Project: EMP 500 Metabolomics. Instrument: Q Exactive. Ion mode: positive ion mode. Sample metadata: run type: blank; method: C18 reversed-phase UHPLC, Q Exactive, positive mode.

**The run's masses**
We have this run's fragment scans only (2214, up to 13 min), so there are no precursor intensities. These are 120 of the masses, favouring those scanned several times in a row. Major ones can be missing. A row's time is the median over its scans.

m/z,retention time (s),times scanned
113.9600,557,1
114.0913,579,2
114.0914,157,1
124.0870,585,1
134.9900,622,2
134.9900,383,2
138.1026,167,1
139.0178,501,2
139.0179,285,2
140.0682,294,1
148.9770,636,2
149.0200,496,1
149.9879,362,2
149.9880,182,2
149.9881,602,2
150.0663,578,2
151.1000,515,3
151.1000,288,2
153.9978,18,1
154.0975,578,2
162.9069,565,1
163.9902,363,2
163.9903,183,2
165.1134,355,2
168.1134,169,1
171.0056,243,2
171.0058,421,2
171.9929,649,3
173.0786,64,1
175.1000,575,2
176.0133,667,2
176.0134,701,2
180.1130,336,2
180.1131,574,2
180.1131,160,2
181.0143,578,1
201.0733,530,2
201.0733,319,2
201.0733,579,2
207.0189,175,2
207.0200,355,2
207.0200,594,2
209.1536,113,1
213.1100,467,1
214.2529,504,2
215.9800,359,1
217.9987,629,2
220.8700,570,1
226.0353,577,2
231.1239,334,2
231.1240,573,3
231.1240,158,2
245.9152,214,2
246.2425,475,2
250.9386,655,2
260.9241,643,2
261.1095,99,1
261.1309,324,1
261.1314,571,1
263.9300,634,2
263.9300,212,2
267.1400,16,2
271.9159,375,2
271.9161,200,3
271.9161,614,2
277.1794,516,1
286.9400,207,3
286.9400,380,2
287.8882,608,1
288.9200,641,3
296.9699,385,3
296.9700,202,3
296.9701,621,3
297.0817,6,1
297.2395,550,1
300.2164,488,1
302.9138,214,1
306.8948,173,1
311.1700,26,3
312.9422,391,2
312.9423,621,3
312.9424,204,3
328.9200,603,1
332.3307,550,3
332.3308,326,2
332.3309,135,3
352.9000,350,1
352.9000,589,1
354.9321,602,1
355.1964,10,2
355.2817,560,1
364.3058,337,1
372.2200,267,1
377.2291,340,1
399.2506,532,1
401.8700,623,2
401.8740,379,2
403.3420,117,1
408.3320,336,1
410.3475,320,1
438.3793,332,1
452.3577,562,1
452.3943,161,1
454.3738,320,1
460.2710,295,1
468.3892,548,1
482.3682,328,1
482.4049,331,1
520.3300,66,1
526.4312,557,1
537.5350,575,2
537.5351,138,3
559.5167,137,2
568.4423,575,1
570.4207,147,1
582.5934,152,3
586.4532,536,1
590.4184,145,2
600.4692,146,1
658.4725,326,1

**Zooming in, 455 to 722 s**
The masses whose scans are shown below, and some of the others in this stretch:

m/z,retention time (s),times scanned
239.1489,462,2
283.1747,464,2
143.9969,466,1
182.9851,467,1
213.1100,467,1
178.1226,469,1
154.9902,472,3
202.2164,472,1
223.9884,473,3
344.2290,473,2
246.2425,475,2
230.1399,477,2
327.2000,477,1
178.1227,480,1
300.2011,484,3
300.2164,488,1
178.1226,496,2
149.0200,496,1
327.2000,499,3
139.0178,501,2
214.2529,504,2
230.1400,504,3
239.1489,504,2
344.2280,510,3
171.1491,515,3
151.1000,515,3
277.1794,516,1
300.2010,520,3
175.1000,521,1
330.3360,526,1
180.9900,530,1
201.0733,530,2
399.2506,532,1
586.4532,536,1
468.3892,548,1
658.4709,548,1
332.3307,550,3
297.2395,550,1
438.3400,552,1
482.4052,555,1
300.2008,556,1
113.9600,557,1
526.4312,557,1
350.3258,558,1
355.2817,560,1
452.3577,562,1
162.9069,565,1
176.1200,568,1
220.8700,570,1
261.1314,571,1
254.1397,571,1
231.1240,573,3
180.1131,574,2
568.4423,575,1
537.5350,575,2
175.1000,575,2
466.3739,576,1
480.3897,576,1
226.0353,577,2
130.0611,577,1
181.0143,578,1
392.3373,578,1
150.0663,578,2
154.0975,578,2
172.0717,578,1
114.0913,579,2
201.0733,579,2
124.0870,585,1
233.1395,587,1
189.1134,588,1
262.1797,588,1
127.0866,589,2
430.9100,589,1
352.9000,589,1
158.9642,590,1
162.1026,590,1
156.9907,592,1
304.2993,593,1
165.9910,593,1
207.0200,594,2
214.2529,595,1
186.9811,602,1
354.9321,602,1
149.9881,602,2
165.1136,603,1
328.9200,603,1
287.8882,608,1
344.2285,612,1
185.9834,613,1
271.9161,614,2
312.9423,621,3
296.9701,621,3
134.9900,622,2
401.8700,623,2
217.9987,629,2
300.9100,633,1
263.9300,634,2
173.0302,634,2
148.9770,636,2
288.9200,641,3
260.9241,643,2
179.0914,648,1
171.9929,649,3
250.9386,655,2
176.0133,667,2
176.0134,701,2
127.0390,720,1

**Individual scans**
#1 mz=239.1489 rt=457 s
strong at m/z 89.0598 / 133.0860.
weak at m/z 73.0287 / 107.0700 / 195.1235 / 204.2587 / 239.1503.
Ion formula C10H23O6+; adduct and structure open. Possibly formed in the source. Estimated probability 1.00.
Fragment ions: 239.1503 = C10H23O6+ (precursor); 195.1235 = C8H19O5+ loss of C2H4O; 133.0860 = C6H13O3+; 89.0598 = C4H9O2+; 73.0287 = C3H5O2+

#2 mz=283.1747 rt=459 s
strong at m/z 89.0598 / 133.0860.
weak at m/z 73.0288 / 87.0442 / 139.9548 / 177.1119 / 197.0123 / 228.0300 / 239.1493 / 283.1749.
Putatively Hexaethylene glycol (C12H26O7, [M+H]+): OCCOCCOCCOCCOCCOCCO.
Fragment ions: 283.1749 = C12H27O7+ (precursor); 239.1493 = C10H23O6+ loss of C2H4O; 177.1119 = C8H17O4+ (piece *CCOCCOCCOCCO); 133.0860 = C6H13O3+ (piece *CCOCCOCCO); 89.0598 = C4H9O2+ (piece *CCOCCO); 87.0442 = C4H7O2+

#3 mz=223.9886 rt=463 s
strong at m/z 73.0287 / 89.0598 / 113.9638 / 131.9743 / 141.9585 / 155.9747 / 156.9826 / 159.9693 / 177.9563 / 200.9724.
Likely inorganic or metal-containing ion. Estimated probability 0.80.

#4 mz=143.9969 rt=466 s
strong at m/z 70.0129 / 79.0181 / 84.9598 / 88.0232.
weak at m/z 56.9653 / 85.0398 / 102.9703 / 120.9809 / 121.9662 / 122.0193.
Formula: undetermined. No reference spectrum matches.

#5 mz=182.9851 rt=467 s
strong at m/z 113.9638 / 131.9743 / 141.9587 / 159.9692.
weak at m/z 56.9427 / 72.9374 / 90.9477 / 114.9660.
Likely inorganic or metal-containing ion. Estimated probability 0.80.

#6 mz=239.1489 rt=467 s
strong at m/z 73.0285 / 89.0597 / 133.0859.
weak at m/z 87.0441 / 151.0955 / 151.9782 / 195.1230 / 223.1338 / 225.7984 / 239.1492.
Ion formula C10H23O6+; adduct and structure open. Possibly formed in the source. Estimated probability 1.00.
Fragment ions: 239.1492 = C10H23O6+ (precursor); 195.1230 = C8H19O5+ loss of C2H4O; 133.0859 = C6H13O3+; 89.0597 = C4H9O2+; 73.0285 = C3H5O2+

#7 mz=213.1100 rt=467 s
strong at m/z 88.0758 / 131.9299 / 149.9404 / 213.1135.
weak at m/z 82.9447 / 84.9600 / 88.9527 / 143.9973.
Likely inorganic or metal-containing ion. Estimated probability 0.80.

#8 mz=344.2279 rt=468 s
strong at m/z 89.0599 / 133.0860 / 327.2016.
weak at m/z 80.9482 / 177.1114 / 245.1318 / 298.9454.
heptaethylene glycol, OCCOCCOCCOCCOCCOCCOCCO; C14H30O8, [M+NH4]+. No standard was run. Estimated probability 0.95.
Fragment ions: 327.2016 = C14H31O8+ loss of NH3; 177.1114 = C8H17O4+ (piece *CCOCCOCCOCCO); 133.0860 = C6H13O3+ (piece *CCOCCOCCO); 89.0599 = C4H9O2+ (piece *CCOCCO)
Structure candidates for C14H30O8 [M+NH4]+, most likely first: 0.95 heptaethylene glycol, OCCOCCOCCOCCOCCOCCOCCO; 0.05 not listed

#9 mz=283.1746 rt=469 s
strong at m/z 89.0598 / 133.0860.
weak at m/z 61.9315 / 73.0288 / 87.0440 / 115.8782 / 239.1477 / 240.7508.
Ion formula C12H27O7+; adduct and structure open. Estimated probability 1.00. Likely class: Organooxygen compounds. Possibly formed in the source.
Fragment ions: 239.1477 = C10H23O6+ loss of C2H4O; 133.0860 = C6H13O3+; 89.0598 = C4H9O2+; 87.0440 = C4H7O2+; 73.0288 = C3H5O2+

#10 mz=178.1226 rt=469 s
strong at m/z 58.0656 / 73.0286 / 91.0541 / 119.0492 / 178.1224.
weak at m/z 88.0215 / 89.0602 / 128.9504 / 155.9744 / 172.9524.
Ion formula C11H16NO+; adduct and structure open. Estimated probability 1.00.
Fragment ions: 178.1224 = C11H16NO+ (precursor); 119.0492 = C8H7O+ loss of C3H9N; 91.0541 = C7H7+ loss of C4H9NO; 58.0656 = C3H8N+
Structure candidates for C11H16NO [M]+, most likely first: 0.23 trimethyl(phenacyl)azanium, C[N+](C)(C)CC(=O)c1ccccc1; 0.14 (2-formylphenyl)methyl-trimethylazanium, C[N+](C)(C)Cc1ccccc1C=O; 0.10 (3-formylphenyl)methyl-trimethylazanium, C[N+](C)(C)Cc1cccc(C=O)c1; 0.03 (4-formylphenyl)methyl-trimethylazanium, C[N+](C)(C)Cc1ccc(C=O)cc1; 0.50 not listed

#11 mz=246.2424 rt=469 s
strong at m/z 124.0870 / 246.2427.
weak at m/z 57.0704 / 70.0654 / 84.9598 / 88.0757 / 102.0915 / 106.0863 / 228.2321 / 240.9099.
Best ion formula, uncertain: C14H32NO2+.

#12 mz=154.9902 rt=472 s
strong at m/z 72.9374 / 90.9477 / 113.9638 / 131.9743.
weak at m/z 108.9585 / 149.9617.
Likely inorganic or metal-containing ion. Estimated probability 0.80.

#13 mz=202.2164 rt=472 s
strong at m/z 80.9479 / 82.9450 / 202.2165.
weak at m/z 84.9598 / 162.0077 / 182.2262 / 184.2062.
Best ion formula, uncertain: C12H28NO+. A better scan would help confirm this.

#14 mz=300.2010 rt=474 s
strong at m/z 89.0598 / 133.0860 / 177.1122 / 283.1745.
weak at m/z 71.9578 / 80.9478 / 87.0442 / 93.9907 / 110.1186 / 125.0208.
Hexaethylene glycol, OCCOCCOCCOCCOCCOCCO; C12H26O7, [M+NH4]+. No standard was run. Estimated probability 0.93.
Fragment ions: 283.1745 = C12H27O7+ loss of NH3; 133.0860 = C6H13O3+ (piece *CCOCCOCCO); 89.0598 = C4H9O2+ (piece *CCOCCO)
Structure candidates for C12H26O7 [M+NH4]+, most likely first: 0.93 Hexaethylene glycol, OCCOCCOCCOCCOCCOCCO; 0.07 not listed

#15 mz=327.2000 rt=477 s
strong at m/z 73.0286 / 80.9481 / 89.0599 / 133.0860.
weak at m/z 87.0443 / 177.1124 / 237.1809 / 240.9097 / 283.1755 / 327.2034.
heptaethylene glycol, OCCOCCOCCOCCOCCOCCOCCO; C14H30O8, [M+H]+. No standard was run. Estimated probability 0.97. Likely class: Organooxygen compounds.
Fragment ions: 327.2034 = C14H31O8+ (precursor); 283.1755 = C12H27O7+ loss of C2H4O; 177.1124 = C8H17O4+ (piece *CCOCCOCCOCCO); 133.0860 = C6H13O3+ (piece *CCOCCOCCO); 89.0599 = C4H9O2+ (piece *CCOCCO); 87.0443 = C4H7O2+; 73.0286 = C3H5O2+
Structure candidates for C14H30O8 [M+H]+, most likely first: 0.97 heptaethylene glycol, OCCOCCOCCOCCOCCOCCOCCO; 0.03 not listed

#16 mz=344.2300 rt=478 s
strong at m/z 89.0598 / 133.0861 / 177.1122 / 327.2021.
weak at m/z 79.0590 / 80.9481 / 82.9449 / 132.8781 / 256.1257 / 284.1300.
heptaethylene glycol, OCCOCCOCCOCCOCCOCCOCCO; C14H30O8, [M+NH4]+. No standard was run. Estimated probability 0.94.
Fragment ions: 327.2021 = C14H31O8+ loss of NH3; 177.1122 = C8H17O4+ (piece *CCOCCOCCOCCO); 133.0861 = C6H13O3+ (piece *CCOCCOCCO); 89.0598 = C4H9O2+ (piece *CCOCCO)
Structure candidates for C14H30O8 [M+NH4]+, most likely first: 0.94 heptaethylene glycol, OCCOCCOCCOCCOCCOCCOCCO; 0.06 not listed

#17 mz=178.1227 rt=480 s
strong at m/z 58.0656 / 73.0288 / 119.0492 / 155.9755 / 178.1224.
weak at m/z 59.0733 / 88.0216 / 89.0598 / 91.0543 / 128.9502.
Ion formula C11H16NO+; adduct and structure open. Estimated probability 1.00.
Fragment ions: 178.1224 = C11H16NO+ (precursor); 119.0492 = C8H7O+ loss of C3H9N; 91.0543 = C7H7+ loss of C4H9NO; 58.0656 = C3H8N+
Structure candidates for C11H16NO [M]+, most likely first: 0.23 trimethyl(phenacyl)azanium, C[N+](C)(C)CC(=O)c1ccccc1; 0.14 (2-formylphenyl)methyl-trimethylazanium, C[N+](C)(C)Cc1ccccc1C=O; 0.10 (3-formylphenyl)methyl-trimethylazanium, C[N+](C)(C)Cc1cccc(C=O)c1; 0.03 (4-formylphenyl)methyl-trimethylazanium, C[N+](C)(C)Cc1ccc(C=O)cc1; 0.50 not listed

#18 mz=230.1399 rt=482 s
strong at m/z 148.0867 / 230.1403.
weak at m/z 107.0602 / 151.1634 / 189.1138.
Ion formula C12H16N5+; adduct and structure open. Estimated probability 0.95.
Fragment ions: 230.1403 = C12H16N5+ (precursor); 189.1138 = C10H13N4+ loss of C2H3N; 148.0867 = C8H10N3+ loss of C4H6N2; 107.0602 = C6H7N2+

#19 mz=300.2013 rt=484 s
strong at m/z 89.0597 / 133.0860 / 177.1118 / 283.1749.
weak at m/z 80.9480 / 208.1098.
Hexaethylene glycol, OCCOCCOCCOCCOCCOCCO; C12H26O7, [M+NH4]+. No standard was run. Estimated probability 0.94.
Fragment ions: 283.1749 = C12H27O7+ loss of NH3; 133.0860 = C6H13O3+ (piece *CCOCCOCCO); 89.0597 = C4H9O2+ (piece *CCOCCO)
Structure candidates for C12H26O7 [M+NH4]+, most likely first: 0.94 Hexaethylene glycol, OCCOCCOCCOCCOCCOCCO; 0.06 not listed

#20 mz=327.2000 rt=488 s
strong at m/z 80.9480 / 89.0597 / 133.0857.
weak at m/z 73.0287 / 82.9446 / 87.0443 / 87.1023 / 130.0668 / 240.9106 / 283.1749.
heptaethylene glycol, OCCOCCOCCOCCOCCOCCOCCO; C14H30O8, [M+H]+. No standard was run. Estimated probability 0.96.
Fragment ions: 283.1749 = C12H27O7+ loss of C2H4O; 133.0857 = C6H13O3+ (piece *CCOCCOCCO); 89.0597 = C4H9O2+ (piece *CCOCCO); 87.0443 = C4H7O2+; 73.0287 = C3H5O2+
Structure candidates for C14H30O8 [M+H]+, most likely first: 0.96 heptaethylene glycol, OCCOCCOCCOCCOCCOCCOCCO; 0.04 not listed

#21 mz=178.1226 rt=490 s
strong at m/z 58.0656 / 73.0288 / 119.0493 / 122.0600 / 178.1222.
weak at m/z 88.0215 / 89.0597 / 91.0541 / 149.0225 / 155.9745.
Ion formula C11H16NO+; adduct and structure open. Estimated probability 1.00.
Fragment ions: 178.1222 = C11H16NO+ (precursor); 122.0600 = C7H8NO+ loss of C4H8; 119.0493 = C8H7O+ loss of C3H9N; 91.0541 = C7H7+ loss of C4H9NO; 58.0656 = C3H8N+
Structure candidates for C11H16NO [M]+, most likely first: 0.22 trimethyl(phenacyl)azanium, C[N+](C)(C)CC(=O)c1ccccc1; 0.14 (2-formylphenyl)methyl-trimethylazanium, C[N+](C)(C)Cc1ccccc1C=O; 0.10 (3-formylphenyl)methyl-trimethylazanium, C[N+](C)(C)Cc1cccc(C=O)c1; 0.03 (4-formylphenyl)methyl-trimethylazanium, C[N+](C)(C)Cc1ccc(C=O)cc1; 0.51 not listed

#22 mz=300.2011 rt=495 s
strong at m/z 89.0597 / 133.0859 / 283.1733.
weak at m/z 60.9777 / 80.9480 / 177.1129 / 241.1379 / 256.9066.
Hexaethylene glycol, OCCOCCOCCOCCOCCOCCO; C12H26O7, [M+NH4]+. No standard was run. Estimated probability 0.93.
Fragment ions: 133.0859 = C6H13O3+ (piece *CCOCCOCCO); 89.0597 = C4H9O2+ (piece *CCOCCO)
Structure candidates for C12H26O7 [M+NH4]+, most likely first: 0.93 Hexaethylene glycol, OCCOCCOCCOCCOCCOCCO; 0.07 not listed

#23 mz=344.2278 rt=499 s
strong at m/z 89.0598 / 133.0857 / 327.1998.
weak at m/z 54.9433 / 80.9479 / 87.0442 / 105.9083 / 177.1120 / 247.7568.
heptaethylene glycol, OCCOCCOCCOCCOCCOCCOCCO; C14H30O8, [M+NH4]+. No standard was run. Estimated probability 0.95.
Fragment ions: 327.1998 = C14H31O8+ loss of NH3; 177.1120 = C8H17O4+ (piece *CCOCCOCCOCCO); 133.0857 = C6H13O3+ (piece *CCOCCOCCO); 89.0598 = C4H9O2+ (piece *CCOCCO); 87.0442 = C4H7O2+
Structure candidates for C14H30O8 [M+NH4]+, most likely first: 0.95 heptaethylene glycol, OCCOCCOCCOCCOCCOCCOCCO; 0.05 not listed

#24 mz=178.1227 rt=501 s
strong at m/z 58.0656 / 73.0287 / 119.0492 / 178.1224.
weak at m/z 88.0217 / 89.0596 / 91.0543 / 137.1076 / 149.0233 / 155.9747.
Ion formula C11H16NO+; adduct and structure open. Estimated probability 1.00.
Fragment ions: 178.1224 = C11H16NO+ (precursor); 119.0492 = C8H7O+ loss of C3H9N; 91.0543 = C7H7+ loss of C4H9NO; 58.0656 = C3H8N+
Structure candidates for C11H16NO [M]+, most likely first: 0.23 trimethyl(phenacyl)azanium, C[N+](C)(C)CC(=O)c1ccccc1; 0.14 (2-formylphenyl)methyl-trimethylazanium, C[N+](C)(C)Cc1ccccc1C=O; 0.10 (3-formylphenyl)methyl-trimethylazanium, C[N+](C)(C)Cc1cccc(C=O)c1; 0.03 (4-formylphenyl)methyl-trimethylazanium, C[N+](C)(C)Cc1ccc(C=O)cc1; 0.50 not listed

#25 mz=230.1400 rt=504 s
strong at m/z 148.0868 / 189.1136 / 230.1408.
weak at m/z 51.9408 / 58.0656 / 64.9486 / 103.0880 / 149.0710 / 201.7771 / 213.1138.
Ion formula C12H16N5+; adduct and structure open. Estimated probability 1.00.
Fragment ions: 230.1408 = C12H16N5+ (precursor); 213.1138 = C12H13N4+ loss of NH3; 189.1136 = C10H13N4+ loss of C2H3N; 148.0868 = C8H10N3+ loss of C4H6N2; 58.0656 = C3H8N+

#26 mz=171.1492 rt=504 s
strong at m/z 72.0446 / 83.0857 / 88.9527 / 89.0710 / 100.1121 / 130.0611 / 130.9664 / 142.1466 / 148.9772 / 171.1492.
Likely formula C9H18N2O ([M+H]+, ion C9H19N2O+). Estimated probability 0.90.
Fragment ions: 171.1492 = C9H19N2O+ (precursor); 100.1121 = C6H14N+ loss of C3H5NO; 89.0710 = C3H9N2O+ loss of C6H10; 83.0857 = C6H11+ loss of C3H8N2O; 72.0446 = C3H6NO+ loss of C6H13N
Structure candidates for C9H18N2O [M+H]+, most likely first: 0.16 3-Cyclohexyl-1,1-dimethylurea, CN(C)C(=O)NC1CCCCC1; 0.04 1-Cyclohexyl-3-ethylurea, CCNC(=O)NC1CCCCC1; 0.80 not listed

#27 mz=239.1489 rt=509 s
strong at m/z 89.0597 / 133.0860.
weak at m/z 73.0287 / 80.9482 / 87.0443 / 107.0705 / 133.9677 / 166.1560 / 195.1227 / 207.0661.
Ion formula C10H23O6+; adduct and structure open. Estimated probability 1.00. Likely class: Organooxygen compounds. Possibly formed in the source.
Fragment ions: 195.1227 = C8H19O5+ loss of C2H4O; 133.0860 = C6H13O3+; 89.0597 = C4H9O2+; 87.0443 = C4H7O2+; 73.0287 = C3H5O2+

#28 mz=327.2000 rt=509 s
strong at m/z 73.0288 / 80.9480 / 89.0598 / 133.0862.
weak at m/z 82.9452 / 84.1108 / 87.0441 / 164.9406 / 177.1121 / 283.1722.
heptaethylene glycol, OCCOCCOCCOCCOCCOCCOCCO; C14H30O8, [M+H]+. No standard was run. Estimated probability 0.96.
Fragment ions: 177.1121 = C8H17O4+ (piece *CCOCCOCCOCCO); 133.0862 = C6H13O3+ (piece *CCOCCOCCO); 89.0598 = C4H9O2+ (piece *CCOCCO); 87.0441 = C4H7O2+; 73.0288 = C3H5O2+
Structure candidates for C14H30O8 [M+H]+, most likely first: 0.96 heptaethylene glycol, OCCOCCOCCOCCOCCOCCOCCO; 0.04 not listed

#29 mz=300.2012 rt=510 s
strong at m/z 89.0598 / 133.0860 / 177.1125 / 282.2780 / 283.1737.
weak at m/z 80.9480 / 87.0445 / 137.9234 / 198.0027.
Hexaethylene glycol, OCCOCCOCCOCCOCCOCCO; C12H26O7, [M+NH4]+. No standard was run. Estimated probability 0.92.
Fragment ions: 283.1737 = C12H27O7+ loss of NH3; 133.0860 = C6H13O3+ (piece *CCOCCOCCO); 89.0598 = C4H9O2+ (piece *CCOCCO); 87.0445 = C4H7O2+
Structure candidates for C12H26O7 [M+NH4]+, most likely first: 0.92 Hexaethylene glycol, OCCOCCOCCOCCOCCOCCO; 0.08 not listed

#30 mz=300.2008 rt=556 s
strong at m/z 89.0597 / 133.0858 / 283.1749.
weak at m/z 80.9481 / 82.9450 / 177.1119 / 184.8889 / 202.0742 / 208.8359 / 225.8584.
Likely Hexaethylene glycol, OCCOCCOCCOCCOCCOCCO (C12H26O7, [M+NH4]+). Estimated probability 0.77.
Fragment ions: 283.1749 = C12H27O7+ loss of NH3; 133.0858 = C6H13O3+ (piece *CCOCCOCCO); 89.0597 = C4H9O2+ (piece *CCOCCO)
Structure candidates for C12H26O7 [M+NH4]+, most likely first: 0.77 Hexaethylene glycol, OCCOCCOCCOCCOCCOCCO; 0.23 not listed

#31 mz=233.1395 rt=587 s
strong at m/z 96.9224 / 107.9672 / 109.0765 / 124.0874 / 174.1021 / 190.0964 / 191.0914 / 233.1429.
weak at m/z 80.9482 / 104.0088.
Formula: undetermined. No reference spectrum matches.

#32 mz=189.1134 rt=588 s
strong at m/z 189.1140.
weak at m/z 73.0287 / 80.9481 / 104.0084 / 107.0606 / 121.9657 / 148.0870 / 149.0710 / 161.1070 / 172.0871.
Ion formula C10H13N4+; adduct and structure open. Possibly formed in the source. Estimated probability 0.95.
Fragment ions: 189.1140 = C10H13N4+ (precursor); 172.0871 = C10H10N3+ loss of NH3; 148.0870 = C8H10N3+ loss of C2H3N; 107.0606 = C6H7N2+ loss of C4H6N2

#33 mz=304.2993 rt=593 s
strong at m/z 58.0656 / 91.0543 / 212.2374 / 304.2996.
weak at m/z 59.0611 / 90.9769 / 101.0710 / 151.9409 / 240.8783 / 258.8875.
Benzododecinium, CCCCCCCCCCCC[N+](C)(C)Cc1ccccc1 or a close isomer (C21H38N, [M]+). Estimated probability 0.96.
Fragment ions: 304.2996 = C21H38N+ (precursor); 212.2374 = C14H30N+ loss of C7H8; 91.0543 = C7H7+; 58.0656 = C3H8N+
Structure candidates for C21H38N [M]+, most likely first: 0.48 Benzododecinium, CCCCCCCCCCCC[N+](C)(C)Cc1ccccc1; 0.52 not listed

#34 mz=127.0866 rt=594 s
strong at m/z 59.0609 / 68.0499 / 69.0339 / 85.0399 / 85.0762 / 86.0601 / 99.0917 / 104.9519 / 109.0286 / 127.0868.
Likely formula C6H10N2O ([M+H]+, ion C6H11N2O+). Estimated probability 0.91.
Fragment ions: 127.0868 = C6H11N2O+ (precursor); 99.0917 = C5H11N2+ loss of CO; 86.0601 = C4H8NO+ loss of C2H3N; 85.0762 = C4H9N2+ loss of C2H2O; 85.0399 = C3H5N2O+ loss of C3H6; 69.0339 = C4H5O+ loss of C2H6N2; 68.0499 = C4H6N+ loss of C2H5NO; 59.0609 = C2H7N2+ loss of C4H4O
Structure candidates for C6H10N2O [M+H]+, most likely first: 0.27 2,4-dimethyl-4,5-dihydro-1H-pyrimidin-6-one, CC1=NC(C)CC(=O)N1; 0.06 2-methyl-1,4,5,6-tetrahydro-1,3-diazepin-7-one, CC1=NCCCC(=O)N1; 0.67 not listed

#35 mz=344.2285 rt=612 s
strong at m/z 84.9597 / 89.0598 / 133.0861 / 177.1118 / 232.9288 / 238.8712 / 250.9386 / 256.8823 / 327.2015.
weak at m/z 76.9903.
Best ion formula, uncertain: C14H34NO8+. Another ion of the same compound would help confirm this. Estimated probability 0.77.
Fragment ions: 327.2015 = C14H31O8+ loss of NH3; 177.1118 = C8H17O4+; 133.0861 = C6H13O3+; 89.0598 = C4H9O2+

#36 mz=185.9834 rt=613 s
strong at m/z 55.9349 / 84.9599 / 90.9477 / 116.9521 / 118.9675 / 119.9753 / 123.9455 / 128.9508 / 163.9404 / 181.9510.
Likely inorganic or metal-containing ion. Estimated probability 0.80.

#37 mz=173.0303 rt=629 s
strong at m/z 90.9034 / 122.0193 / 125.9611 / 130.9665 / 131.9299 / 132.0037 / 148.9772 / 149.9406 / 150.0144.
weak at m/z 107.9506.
Likely inorganic or metal-containing ion. Estimated probability 0.80.

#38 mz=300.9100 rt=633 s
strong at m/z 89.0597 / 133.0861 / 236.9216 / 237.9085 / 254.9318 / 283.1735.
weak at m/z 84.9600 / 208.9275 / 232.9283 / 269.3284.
Likely inorganic or metal-containing ion. A better scan would help confirm this. Estimated probability 0.78.

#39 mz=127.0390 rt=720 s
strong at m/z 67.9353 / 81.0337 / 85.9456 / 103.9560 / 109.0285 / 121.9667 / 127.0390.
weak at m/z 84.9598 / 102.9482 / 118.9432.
Ion formula C6H7O3+; adduct and structure open. Some main peaks are unassigned, so the spectrum may be mixed.

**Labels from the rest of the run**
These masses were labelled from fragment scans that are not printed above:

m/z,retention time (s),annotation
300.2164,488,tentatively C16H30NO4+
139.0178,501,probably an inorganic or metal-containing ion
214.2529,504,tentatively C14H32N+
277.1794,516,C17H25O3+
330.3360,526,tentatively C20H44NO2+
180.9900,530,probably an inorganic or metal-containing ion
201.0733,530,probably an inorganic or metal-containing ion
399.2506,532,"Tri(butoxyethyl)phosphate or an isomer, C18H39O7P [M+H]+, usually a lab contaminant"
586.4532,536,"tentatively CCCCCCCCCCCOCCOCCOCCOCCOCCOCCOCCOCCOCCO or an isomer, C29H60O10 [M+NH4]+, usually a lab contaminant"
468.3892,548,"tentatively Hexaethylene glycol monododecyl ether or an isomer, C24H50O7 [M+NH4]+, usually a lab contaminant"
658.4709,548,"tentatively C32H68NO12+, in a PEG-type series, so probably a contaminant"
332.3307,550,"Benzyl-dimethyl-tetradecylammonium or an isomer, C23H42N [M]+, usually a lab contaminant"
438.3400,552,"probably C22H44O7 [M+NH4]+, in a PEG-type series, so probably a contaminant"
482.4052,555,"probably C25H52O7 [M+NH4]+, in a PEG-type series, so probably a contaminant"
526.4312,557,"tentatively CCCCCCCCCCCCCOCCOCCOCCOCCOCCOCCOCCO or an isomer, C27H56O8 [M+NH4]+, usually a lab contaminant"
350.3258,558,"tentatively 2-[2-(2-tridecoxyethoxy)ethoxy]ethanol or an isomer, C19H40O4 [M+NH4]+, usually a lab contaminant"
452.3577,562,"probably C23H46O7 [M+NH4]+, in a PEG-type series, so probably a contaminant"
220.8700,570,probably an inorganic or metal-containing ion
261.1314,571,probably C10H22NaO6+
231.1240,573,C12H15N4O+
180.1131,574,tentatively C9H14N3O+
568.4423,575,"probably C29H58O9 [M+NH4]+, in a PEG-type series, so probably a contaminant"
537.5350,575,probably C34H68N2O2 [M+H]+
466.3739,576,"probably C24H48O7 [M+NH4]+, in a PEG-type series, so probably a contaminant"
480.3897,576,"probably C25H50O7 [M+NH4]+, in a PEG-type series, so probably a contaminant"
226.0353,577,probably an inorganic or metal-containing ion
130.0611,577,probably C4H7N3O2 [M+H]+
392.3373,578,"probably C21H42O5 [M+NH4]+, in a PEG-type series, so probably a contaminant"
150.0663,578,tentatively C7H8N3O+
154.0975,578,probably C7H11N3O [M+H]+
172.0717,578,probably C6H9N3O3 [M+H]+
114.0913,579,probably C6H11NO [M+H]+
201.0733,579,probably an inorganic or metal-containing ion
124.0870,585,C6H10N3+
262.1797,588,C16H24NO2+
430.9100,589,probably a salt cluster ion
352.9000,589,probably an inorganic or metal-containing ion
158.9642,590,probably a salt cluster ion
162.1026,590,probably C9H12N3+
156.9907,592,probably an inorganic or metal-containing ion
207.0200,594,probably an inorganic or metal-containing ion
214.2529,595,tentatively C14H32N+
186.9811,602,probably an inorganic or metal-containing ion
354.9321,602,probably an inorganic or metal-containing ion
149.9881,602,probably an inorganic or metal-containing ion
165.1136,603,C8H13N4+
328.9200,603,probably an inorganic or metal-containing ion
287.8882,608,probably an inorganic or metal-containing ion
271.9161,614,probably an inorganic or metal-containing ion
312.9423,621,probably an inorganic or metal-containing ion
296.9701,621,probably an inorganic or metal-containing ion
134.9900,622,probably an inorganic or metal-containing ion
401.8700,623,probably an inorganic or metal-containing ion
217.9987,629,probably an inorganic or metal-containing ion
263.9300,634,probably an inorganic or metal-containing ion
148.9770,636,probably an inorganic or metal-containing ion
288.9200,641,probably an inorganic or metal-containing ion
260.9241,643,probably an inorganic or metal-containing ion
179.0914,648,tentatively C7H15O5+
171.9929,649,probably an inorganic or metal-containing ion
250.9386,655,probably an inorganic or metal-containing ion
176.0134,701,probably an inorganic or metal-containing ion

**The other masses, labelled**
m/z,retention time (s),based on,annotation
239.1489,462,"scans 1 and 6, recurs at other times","C10H23O6+ (perhaps background, or a peak's tail)"
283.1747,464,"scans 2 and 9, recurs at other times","putatively Hexaethylene glycol, C12H26O7 [M+H]+, usually a lab contaminant (perhaps background, or a peak's tail)"
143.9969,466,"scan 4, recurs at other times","unknown (perhaps background, or a peak's tail)"
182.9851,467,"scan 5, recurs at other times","probably an inorganic or metal-containing ion (perhaps background, or a peak's tail)"
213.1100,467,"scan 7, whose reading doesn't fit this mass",unknown
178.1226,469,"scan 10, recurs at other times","C11H16NO+ (perhaps background, or a peak's tail)"
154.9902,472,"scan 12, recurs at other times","probably an inorganic or metal-containing ion (perhaps background, or a peak's tail)"
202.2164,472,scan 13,tentatively C12H28NO+
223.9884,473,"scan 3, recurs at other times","probably an inorganic or metal-containing ion (perhaps background, or a peak's tail)"
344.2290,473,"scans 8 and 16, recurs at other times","heptaethylene glycol, C14H30O8 [M+NH4]+, usually a lab contaminant (perhaps background, or a peak's tail)"
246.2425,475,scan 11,tentatively C14H32NO2+
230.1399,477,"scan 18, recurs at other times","C12H16N5+ (perhaps background, or a peak's tail)"
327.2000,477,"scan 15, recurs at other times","heptaethylene glycol, C14H30O8 [M+H]+, usually a lab contaminant (perhaps background, or a peak's tail)"
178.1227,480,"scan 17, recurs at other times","C11H16NO+ (perhaps background, or a peak's tail)"
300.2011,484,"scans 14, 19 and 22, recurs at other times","Hexaethylene glycol, C12H26O7 [M+NH4]+, usually a lab contaminant (perhaps background, or a peak's tail)"
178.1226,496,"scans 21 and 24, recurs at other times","C11H16NO+ (perhaps background, or a peak's tail)"
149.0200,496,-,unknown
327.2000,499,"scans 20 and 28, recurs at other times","heptaethylene glycol, C14H30O8 [M+H]+, usually a lab contaminant (perhaps background, or a peak's tail)"
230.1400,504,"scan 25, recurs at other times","C12H16N5+ (perhaps background, or a peak's tail)"
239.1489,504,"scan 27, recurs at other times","C10H23O6+ (perhaps background, or a peak's tail)"
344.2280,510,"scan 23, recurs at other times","heptaethylene glycol, C14H30O8 [M+NH4]+, usually a lab contaminant (perhaps background, or a peak's tail)"
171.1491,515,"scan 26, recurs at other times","probably C9H18N2O [M+H]+ (perhaps background, or a peak's tail)"
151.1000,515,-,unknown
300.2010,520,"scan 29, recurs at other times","Hexaethylene glycol, C12H26O7 [M+NH4]+, usually a lab contaminant (perhaps background, or a peak's tail)"
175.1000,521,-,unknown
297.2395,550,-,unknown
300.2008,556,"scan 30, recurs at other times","likely Hexaethylene glycol, C12H26O7 [M+NH4]+, usually a lab contaminant (perhaps background, or a peak's tail)"
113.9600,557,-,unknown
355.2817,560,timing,"probably [M+Na]+ of the molecule that gives 350.3258 (tentatively 2-[2-(2-tridecoxyethoxy)ethoxy]ethanol or an isomer), usually a lab contaminant"
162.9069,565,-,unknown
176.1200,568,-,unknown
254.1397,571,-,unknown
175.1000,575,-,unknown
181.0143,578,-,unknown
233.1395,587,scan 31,unknown
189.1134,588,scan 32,C10H13N4+
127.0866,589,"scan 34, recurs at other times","probably C6H10N2O [M+H]+ (perhaps background, or a peak's tail)"
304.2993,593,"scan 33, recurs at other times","Benzododecinium or an isomer, C21H38N [M]+, usually a lab contaminant (perhaps background, or a peak's tail)"
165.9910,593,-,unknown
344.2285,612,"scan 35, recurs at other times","tentatively C14H34NO8+ (perhaps background, or a peak's tail)"
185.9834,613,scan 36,probably an inorganic or metal-containing ion
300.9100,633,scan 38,probably an inorganic or metal-containing ion
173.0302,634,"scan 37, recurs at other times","probably an inorganic or metal-containing ion (perhaps background, or a peak's tail)"
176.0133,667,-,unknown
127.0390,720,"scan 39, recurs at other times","probably C6H7O3+ (the spectrum may be mixed) (perhaps background, or a peak's tail)"

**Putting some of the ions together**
- At 558 s, 2 masses probably come from one molecule, tentatively 2-[2-(2-tridecoxyethoxy)ethoxy]ethanol or an isomer (C19H40O4), usually a lab contaminant: 350.3258 [M+NH4]+ and 355.2817 [M+Na]+.